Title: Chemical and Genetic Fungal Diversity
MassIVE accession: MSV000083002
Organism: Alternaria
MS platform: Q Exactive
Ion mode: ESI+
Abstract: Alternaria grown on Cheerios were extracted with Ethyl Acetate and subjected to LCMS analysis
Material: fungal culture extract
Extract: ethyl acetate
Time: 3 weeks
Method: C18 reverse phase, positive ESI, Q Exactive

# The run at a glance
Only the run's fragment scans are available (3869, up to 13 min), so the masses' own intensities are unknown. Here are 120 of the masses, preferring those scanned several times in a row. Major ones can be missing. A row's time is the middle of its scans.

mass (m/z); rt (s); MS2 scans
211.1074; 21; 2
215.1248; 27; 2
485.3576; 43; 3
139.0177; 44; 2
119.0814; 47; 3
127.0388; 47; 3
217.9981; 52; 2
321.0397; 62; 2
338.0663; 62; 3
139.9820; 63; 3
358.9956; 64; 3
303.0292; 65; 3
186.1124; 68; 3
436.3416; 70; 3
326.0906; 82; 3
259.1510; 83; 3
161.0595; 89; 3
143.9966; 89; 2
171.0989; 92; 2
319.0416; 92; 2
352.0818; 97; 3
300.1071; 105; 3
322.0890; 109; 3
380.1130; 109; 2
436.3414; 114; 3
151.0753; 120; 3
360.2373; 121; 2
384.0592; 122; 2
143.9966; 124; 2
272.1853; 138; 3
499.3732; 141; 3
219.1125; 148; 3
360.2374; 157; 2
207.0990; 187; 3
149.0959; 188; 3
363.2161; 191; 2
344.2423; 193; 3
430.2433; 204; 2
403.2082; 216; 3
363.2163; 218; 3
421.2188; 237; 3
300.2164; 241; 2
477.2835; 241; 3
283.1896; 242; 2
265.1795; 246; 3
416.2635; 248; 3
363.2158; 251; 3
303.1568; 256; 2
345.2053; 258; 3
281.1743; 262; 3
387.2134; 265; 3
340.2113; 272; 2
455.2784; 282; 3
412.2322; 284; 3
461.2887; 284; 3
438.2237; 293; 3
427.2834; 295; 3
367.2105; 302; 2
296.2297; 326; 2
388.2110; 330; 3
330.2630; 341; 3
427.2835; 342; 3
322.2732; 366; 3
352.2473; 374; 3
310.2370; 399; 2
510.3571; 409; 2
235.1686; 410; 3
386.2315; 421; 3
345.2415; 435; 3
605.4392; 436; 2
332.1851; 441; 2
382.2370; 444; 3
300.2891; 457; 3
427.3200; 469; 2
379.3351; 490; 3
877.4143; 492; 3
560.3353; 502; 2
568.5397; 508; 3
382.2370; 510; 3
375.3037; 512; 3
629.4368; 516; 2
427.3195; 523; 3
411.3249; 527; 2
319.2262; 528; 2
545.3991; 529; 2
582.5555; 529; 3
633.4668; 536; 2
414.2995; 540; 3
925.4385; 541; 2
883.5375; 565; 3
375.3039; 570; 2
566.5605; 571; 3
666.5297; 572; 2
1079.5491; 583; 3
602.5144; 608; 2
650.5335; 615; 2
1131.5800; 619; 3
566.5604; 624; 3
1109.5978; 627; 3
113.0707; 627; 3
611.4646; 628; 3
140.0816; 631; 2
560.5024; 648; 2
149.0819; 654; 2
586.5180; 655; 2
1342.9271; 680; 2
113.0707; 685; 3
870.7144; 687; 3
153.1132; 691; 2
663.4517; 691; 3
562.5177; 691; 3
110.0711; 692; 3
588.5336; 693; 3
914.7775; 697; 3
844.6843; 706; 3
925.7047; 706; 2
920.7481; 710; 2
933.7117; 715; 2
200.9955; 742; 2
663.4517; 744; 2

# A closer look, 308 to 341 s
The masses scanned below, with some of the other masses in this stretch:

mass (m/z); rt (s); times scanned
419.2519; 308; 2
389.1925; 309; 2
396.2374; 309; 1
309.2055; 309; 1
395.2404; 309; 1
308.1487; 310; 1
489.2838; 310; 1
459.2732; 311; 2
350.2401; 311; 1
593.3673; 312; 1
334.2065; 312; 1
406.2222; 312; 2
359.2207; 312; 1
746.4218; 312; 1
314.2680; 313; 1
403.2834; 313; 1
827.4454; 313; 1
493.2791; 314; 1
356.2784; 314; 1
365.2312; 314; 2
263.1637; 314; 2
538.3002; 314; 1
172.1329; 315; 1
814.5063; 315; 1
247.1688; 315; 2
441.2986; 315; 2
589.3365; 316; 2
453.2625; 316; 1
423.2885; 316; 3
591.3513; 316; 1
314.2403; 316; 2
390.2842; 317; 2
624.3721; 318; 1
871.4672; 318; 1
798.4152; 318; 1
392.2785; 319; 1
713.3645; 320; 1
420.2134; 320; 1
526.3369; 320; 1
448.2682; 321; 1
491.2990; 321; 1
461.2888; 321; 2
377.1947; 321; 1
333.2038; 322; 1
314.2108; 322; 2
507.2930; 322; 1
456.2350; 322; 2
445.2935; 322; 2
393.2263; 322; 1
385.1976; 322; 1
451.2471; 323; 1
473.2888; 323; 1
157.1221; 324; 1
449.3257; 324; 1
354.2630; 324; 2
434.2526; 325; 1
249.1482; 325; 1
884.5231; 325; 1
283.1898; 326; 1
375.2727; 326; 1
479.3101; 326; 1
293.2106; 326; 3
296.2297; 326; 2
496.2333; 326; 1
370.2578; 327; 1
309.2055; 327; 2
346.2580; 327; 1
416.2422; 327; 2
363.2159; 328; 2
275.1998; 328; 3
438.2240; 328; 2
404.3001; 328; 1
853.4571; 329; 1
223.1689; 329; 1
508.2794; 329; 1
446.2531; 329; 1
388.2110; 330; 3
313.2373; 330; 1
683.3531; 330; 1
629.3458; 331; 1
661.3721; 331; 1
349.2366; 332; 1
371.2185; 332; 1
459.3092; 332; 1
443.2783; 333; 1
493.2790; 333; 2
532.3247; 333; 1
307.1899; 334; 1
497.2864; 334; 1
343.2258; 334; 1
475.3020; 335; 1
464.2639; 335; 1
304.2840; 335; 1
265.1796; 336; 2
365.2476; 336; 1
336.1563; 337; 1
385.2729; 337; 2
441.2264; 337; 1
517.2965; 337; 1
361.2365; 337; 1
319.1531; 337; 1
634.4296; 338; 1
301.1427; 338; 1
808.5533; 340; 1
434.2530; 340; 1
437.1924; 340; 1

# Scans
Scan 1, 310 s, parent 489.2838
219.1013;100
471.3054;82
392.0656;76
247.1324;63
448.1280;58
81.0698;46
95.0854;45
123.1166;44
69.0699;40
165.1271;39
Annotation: The ion is C28H41O7+. This scan alone may not settle the call.

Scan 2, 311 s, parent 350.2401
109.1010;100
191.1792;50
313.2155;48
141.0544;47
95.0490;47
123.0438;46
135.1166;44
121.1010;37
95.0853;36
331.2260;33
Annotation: Best ion formula, uncertain: C21H33O4+. What was isolated is the M+1 isotope of that ion.

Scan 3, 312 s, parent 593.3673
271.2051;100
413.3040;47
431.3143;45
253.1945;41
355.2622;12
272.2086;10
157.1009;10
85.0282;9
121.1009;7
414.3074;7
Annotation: Assigned product ions: 413.3040 C27H41O3+, 271.2051 C19H27O+. Tentatively CC1C2C(CC3C4CC=C5CC(O)CCC5(C)C4CCC32C)OC12CCC(C)(COC1OC(CO)C(O)C(O)C1O)O2 or a related isomer (C33H52O9, [M+H]+).

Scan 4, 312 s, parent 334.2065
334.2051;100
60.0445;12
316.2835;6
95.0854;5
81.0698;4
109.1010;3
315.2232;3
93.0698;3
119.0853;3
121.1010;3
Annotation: By mass alone: 109.1010 C8H13+, 95.0854 C7H11+, 93.0698 C7H9+, 81.0698 C6H9+, 60.0445 C2H6NO+.

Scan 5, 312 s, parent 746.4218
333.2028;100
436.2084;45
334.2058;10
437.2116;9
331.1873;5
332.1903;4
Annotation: Formula candidates: C40H64N3O6S2+, score 0.10.

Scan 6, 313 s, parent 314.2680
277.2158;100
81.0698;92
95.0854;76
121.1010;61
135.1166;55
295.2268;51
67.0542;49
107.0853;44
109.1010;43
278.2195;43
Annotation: The ion is C18H36NO3+. Another ion of the same compound would help confirm this.

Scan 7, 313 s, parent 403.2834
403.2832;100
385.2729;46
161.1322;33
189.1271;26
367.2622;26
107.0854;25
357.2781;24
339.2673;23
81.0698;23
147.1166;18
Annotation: Fragment formulas: 385.2729 C25H37O3+, 161.1322 C12H17+. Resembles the [M+H-H2O]+ spectrum of Methyl Deoxycholate (COC(=O)CCC(C)C1CCC2C3CCC4CC(O)CCC4(C)C3CC(O)C12C, m/z 389.3050); the precursor differs by +O -H2. 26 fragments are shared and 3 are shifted. That gives C25H39O4+. The formula is firmer than the structure.

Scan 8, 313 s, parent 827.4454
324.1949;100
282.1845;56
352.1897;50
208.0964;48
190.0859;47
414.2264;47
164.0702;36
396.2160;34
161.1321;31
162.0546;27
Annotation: Peaks explained: 352.1897 C22H26NO3+, 324.1949 C21H26NO2+, 282.1845 C19H24NO+. Best ion formula, uncertain: C48H63N2O10+.

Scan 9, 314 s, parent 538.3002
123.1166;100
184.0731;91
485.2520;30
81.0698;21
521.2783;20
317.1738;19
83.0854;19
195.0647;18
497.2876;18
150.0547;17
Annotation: Formula candidates: C28H44NO9+, score 0.73. By mass alone: 123.1166 C9H15+, 83.0854 C6H11+, 81.0698 C6H9+.

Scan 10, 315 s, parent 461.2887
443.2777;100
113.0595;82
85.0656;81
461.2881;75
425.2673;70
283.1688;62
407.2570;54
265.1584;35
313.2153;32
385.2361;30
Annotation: Assigned product ions: 443.2777 C27H39O5+, 425.2673 C27H37O4+, 407.2570 C27H35O3+, 283.1688 C19H23O2+, 113.0595 C6H9O2+, 85.0656 C5H9O+. C27H41O6+; most likely C27H40O6 as [M+H]+. No structure assigned.

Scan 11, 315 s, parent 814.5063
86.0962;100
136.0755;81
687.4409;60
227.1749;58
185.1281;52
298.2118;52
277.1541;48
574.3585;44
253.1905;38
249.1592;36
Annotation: By mass alone: 136.0755 C8H10NO+, 86.0962 C5H12N+. Often a marker: 136.0755 (tyrosine immonium), 86.0962 (leucine or isoleucine immonium); isomers are possible.

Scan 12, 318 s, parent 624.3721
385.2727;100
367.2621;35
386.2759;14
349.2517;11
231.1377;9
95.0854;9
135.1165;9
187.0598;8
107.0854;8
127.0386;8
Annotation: By mass alone: 135.1165 C10H15+, 127.0386 C6H7O3+, 107.0854 C8H11+, 95.0854 C7H11+.

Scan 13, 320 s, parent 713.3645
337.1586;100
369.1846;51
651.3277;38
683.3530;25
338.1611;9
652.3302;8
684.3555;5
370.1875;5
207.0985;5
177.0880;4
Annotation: Mass differences fit CH2O to 683.3530.

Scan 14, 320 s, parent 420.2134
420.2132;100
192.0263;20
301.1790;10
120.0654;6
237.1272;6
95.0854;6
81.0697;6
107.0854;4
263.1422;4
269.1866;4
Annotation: C24H31NNaO4+; most likely C24H31NO4 as [M+Na]+. No structure assigned.

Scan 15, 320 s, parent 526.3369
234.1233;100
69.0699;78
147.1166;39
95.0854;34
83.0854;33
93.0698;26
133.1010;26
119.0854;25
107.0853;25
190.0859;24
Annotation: By mass alone: 147.1166 C11H15+, 95.0854 C7H11+, 93.0698 C7H9+, 83.0854 C6H11+, 69.0699 C5H9+.

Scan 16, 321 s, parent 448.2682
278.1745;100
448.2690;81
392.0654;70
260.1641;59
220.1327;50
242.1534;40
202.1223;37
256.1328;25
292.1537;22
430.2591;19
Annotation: Best ion formula, uncertain: C25H38NO6+. This scan alone may not settle the call.

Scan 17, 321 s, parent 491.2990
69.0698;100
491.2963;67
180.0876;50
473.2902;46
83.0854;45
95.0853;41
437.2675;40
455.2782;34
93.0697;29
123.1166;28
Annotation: Mass differences fit 2 H2O to 455.2782, 3 H2O to 437.2675. By mass alone: 123.1166 C9H15+, 95.0853 C7H11+, 93.0697 C7H9+, 83.0854 C6H11+, 69.0698 C5H9+.

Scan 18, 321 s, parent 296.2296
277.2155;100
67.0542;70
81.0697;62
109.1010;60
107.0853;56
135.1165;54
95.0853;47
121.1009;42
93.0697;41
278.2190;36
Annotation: The ion is C18H31O3+. What was isolated is the M+1 isotope of that ion.

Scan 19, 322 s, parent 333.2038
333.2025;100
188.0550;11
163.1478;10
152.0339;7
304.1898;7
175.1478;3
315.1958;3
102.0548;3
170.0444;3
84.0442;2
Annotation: Best ion formula, uncertain: C18H30NaO4+. This scan alone may not settle the call.

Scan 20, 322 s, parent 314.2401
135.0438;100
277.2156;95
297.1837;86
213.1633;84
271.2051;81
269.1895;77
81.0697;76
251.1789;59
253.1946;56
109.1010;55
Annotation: Best ion formula, uncertain: C18H33O4+. What was isolated is the M+1 isotope of that ion.

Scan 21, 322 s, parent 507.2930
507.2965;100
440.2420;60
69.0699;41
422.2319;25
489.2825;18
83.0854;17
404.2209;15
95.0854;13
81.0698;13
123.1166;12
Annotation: Assigned ions: 489.2825 C28H41O7+, 69.0699 C5H9+. The ion is C28H43O8+.

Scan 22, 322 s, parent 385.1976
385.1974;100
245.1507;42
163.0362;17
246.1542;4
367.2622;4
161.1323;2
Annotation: C21H30NaO5+; most likely C21H30O5 as [M+Na]+. No structure assigned.
Structure candidates for C21H30O5 [M+Na]+, most likely first:
  Talarolutin A, CC1CC(=O)C2=C(O1)OC1(C)CCC3C(C)(C)C(O)CC(=O)C3(C)C1C2, p=0.06
  CC1CC(=O)C2=C(O1)OC1(C)CCC3(O)C(C)(C)CCC(=O)C3(C)C1C2, p=0.04
  none of these, p=0.90

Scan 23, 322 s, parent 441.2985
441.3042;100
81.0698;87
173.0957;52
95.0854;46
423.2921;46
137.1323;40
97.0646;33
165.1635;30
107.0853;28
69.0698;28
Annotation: Formula candidates: C28H41O4+, score 0.45. By mass alone: 165.1635 C12H21+, 137.1323 C10H17+, 97.0646 C6H9O+, 95.0854 C7H11+, 81.0698 C6H9+.

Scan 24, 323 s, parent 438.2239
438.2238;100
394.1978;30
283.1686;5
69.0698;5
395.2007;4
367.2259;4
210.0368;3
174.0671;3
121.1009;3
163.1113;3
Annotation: C24H33NNaO5+; most likely C24H33NO5 as [M+Na]+. No structure assigned.

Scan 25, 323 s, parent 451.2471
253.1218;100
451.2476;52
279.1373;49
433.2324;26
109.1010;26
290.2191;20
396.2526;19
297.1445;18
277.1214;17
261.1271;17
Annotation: Fragments: 279.1373 C19H19O2+, 253.1218 C17H17O2+, 109.1010 C8H13+. The ion is C28H35O5+.

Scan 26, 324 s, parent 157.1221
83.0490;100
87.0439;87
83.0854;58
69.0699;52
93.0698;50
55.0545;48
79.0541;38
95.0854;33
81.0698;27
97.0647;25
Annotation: C9H17O2+; most likely C9H16O2 as [M+H]+. No structure assigned. Class: Lactones.
Structure candidates for C9H16O2 [M+H]+, most likely first:
  Hept-trans-2-en-1-yl acetate, CCCCC=CCOC(C)=O, p=0.03
  hex-2-en-1-yl propanoate, CCCC=CCOC(=O)CC, p=0.03
  Delta-nonalactone, CCCCC1CCCC(=O)O1, p=0.03
  Allyl hexanoate, C=CCOC(=O)CCCCC, p=0.03
  none of these, p=0.88

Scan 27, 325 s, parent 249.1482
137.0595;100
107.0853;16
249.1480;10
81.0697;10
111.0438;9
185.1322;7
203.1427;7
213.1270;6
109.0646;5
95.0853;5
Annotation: Assigned ions: 203.1427 C14H19O+, 185.1322 C14H17+, 137.0595 C8H9O2+, 111.0438 C6H7O2+, 107.0853 C8H11+, 81.0697 C6H9+. The ion is C15H21O3+.

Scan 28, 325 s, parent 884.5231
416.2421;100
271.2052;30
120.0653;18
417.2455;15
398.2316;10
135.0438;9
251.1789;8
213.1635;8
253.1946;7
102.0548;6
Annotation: By mass alone: 120.0653 C4H10NO3+, 102.0548 C4H8NO2+.

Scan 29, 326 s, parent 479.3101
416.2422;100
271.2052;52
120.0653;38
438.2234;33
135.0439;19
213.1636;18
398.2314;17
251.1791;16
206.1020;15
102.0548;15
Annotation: Formula candidates: C26H43N2O6+, score 0.40. By mass alone: 120.0653 C4H10NO3+, 102.0548 C4H8NO2+.

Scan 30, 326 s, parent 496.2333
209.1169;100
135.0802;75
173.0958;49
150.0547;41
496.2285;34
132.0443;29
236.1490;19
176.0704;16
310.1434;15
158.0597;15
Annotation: Assigned product ions: 209.1169 C12H17O3+, 173.0958 C12H13O+, 135.0802 C9H11O+. C28H34NO7+; most likely C28H33NO7 as [M+H]+. No structure assigned. Class: Benzene and substituted derivatives.
Structure candidates for C28H33NO7 [M+H]+, most likely first:
  CC(C)(c1ccc(OCC(O)CO)cc1)c1ccc(OCC(O)CNc2ccccc2C(=O)O)cc1 (in silico), p=0.22
  none of these, p=0.78

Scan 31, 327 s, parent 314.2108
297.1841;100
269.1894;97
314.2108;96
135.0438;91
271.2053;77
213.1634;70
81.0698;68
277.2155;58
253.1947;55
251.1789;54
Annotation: Fragment formulas: 297.1841 C20H25O2+, 269.1894 C19H25O+. The ion is C20H28NO2+.

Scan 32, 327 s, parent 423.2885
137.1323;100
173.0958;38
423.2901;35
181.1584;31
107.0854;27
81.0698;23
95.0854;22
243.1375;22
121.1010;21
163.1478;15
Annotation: Best ion formula, uncertain: C28H39O3+.

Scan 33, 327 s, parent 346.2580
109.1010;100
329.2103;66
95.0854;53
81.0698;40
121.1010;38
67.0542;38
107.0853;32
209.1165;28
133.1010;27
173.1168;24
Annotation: C18H36NO5+; most likely C18H32O5 as [M+NH4]+. No structure assigned.

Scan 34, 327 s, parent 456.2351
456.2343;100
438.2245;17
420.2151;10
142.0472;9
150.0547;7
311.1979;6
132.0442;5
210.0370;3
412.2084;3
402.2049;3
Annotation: C24H35NNaO6+; most likely C24H35NO6 as [M+Na]+. No structure assigned.

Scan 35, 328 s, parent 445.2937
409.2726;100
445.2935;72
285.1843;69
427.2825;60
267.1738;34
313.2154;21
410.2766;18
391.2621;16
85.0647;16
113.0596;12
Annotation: The ion is C27H41O5+.

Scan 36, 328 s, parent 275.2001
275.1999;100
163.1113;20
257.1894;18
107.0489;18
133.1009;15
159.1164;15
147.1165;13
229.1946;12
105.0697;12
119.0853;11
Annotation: Assigned ions: 257.1894 C18H25O+, 163.1113 C11H15O+. The ion is C18H27O2+.

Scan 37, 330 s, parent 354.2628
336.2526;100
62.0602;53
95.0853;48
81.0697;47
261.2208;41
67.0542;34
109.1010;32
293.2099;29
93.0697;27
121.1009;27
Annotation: Assigned ions: 336.2526 C20H34NO3+, 261.2208 C18H29O+, 95.0853 C7H11+, 81.0697 C6H9+, 67.0542 C5H7+, 62.0602 C2H8NO+. C20H36NO4+; most likely C20H35NO4 as [M+H]+. No structure assigned.

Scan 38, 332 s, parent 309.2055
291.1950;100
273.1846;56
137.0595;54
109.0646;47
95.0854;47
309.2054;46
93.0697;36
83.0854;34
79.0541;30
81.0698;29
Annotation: Fragments: 291.1950 C18H27O3+, 273.1846 C18H25O2+, 137.0595 C8H9O2+, 109.0646 C7H9O+, 95.0854 C7H11+, 93.0697 C7H9+. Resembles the [M+H-2H2O]+ spectrum of FA 18:2;O3 (m/z 293.2111); the precursor differs by +O. 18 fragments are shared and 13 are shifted. That gives C18H29O4+. Treat the relationship as a lead only.

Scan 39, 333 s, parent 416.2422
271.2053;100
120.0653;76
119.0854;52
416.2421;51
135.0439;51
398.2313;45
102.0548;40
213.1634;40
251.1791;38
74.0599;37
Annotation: The ion is C24H34NO5+.

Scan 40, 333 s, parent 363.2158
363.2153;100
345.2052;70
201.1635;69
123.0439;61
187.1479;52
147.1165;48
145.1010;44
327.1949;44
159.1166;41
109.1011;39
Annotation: C21H31O5+; most likely C21H30O5 as [M+H]+. No structure assigned.

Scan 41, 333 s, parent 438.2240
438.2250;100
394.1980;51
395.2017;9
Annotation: C24H33NNaO5+; most likely C24H33NO5 as [M+Na]+. No structure assigned.

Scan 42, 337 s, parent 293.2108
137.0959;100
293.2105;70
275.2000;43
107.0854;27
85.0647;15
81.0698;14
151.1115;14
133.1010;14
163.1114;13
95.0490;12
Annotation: The ion is C18H29O3+.

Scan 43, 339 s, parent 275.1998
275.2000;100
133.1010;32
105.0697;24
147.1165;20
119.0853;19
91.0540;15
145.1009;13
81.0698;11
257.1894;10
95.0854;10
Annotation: The ion is C18H27O2+. Class: Fatty Acyls.

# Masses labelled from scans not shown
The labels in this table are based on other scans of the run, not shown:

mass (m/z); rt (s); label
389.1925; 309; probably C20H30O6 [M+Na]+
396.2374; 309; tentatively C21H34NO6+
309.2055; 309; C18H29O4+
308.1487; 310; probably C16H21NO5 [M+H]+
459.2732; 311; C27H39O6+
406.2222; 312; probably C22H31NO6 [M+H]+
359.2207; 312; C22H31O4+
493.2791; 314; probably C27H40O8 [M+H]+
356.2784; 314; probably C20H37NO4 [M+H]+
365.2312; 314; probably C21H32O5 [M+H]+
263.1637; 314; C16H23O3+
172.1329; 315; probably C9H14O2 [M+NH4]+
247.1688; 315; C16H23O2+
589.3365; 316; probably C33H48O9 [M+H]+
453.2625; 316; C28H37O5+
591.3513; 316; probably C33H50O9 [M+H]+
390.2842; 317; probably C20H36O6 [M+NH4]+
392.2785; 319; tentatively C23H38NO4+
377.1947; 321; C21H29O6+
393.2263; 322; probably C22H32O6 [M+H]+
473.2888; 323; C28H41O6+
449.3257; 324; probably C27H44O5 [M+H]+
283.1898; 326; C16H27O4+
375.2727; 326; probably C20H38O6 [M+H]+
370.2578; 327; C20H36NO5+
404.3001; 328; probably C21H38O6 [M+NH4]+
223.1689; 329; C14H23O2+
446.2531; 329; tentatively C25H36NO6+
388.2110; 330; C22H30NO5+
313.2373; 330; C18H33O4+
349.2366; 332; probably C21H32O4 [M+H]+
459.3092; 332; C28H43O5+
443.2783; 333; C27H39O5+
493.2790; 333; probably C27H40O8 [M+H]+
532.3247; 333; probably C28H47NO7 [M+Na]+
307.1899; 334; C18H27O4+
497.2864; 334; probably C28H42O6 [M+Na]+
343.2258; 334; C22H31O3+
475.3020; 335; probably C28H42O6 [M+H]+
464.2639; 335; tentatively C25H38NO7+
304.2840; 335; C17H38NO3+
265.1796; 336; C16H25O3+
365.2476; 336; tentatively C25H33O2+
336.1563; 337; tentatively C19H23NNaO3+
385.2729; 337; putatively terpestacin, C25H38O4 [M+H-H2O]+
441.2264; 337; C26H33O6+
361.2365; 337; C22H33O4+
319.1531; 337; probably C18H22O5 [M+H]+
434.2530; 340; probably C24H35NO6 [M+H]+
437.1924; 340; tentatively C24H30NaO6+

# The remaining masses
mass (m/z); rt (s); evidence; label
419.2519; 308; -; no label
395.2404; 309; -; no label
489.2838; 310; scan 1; probably C28H41O7+
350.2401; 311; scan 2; perhaps an isotope peak of C21H33O4+
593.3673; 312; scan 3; tentatively CC1C2C(CC3C4CC=C5CC(O)CCC5(C)C4CCC32C)OC12CCC(C)(COC1OC(CO)C(O)C(O)C1O)O2 or an isomer, C33H52O9 [M+H]+
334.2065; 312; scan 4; no label
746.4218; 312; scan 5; no label
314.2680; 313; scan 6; probably C18H36NO3+
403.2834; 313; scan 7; C25H39O4+
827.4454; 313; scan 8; tentatively C48H63N2O10+
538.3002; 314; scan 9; no label
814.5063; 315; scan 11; no label
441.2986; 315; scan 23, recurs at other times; no label (perhaps background, or a peak's tail)
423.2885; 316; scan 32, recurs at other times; tentatively C28H39O3+ (perhaps background, or a peak's tail)
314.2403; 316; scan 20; perhaps an isotope peak of C18H33O4+
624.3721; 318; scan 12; no label
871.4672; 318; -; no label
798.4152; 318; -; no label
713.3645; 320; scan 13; no label
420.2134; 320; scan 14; probably C24H31NO4 [M+Na]+
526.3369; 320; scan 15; no label
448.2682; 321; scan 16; tentatively C25H38NO6+
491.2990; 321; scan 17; no label
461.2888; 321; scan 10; probably C27H40O6 [M+H]+
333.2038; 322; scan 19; tentatively C18H30NaO4+
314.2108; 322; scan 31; C20H28NO2+
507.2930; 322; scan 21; C28H43O8+
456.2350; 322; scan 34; probably C24H35NO6 [M+Na]+
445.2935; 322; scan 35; C27H41O5+
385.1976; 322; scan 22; probably C21H30O5 [M+Na]+
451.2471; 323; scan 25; C28H35O5+
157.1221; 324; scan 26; probably C9H16O2 [M+H]+
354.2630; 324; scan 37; probably C20H35NO4 [M+H]+
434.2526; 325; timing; probably [M+H]+ of the molecule that gives 456.2350 (C24H35NO6)
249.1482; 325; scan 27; C15H21O3+
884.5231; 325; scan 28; no label
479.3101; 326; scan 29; no label
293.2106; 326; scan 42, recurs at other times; C18H29O3+ (perhaps background, or a peak's tail)
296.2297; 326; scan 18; perhaps an isotope peak of C18H31O3+
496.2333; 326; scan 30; probably C28H33NO7 [M+H]+
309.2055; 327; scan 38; C18H29O4+
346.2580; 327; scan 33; probably C18H32O5 [M+NH4]+
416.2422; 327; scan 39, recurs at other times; C24H34NO5+ (perhaps background, or a peak's tail)
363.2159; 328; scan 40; probably C21H30O5 [M+H]+
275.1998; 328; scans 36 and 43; C18H27O2+
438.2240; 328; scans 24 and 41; probably C24H33NO5 [M+Na]+
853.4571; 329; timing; probably [2M+Na]+ of the molecule that gives 438.2240 (C24H33NO5)
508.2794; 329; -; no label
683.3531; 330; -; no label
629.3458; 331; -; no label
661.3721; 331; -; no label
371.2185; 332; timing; probably [M+Na]+ of the molecule that gives 349.2366 (C21H32O4)
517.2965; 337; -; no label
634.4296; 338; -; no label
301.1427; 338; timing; probably [M+H-H2O]+ of the molecule that gives 319.1531 (C18H22O5)
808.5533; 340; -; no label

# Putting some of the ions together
- At 322 s, 2 masses probably come from one molecule, C24H35NO6: 456.2350 [M+Na]+ and 434.2526 [M+H]+.
- At 328 s, 2 masses probably come from one molecule, C24H33NO5: 438.2240 [M+Na]+ and 853.4571 [2M+Na]+.
- At 332 s, 2 masses probably come from one molecule, C21H32O4: 349.2366 [M+H]+ and 371.2185 [M+Na]+.
- At 337 s, 2 masses probably come from one molecule, C18H22O5: 319.1531 [M+H]+ and 301.1427 [M+H-H2O]+.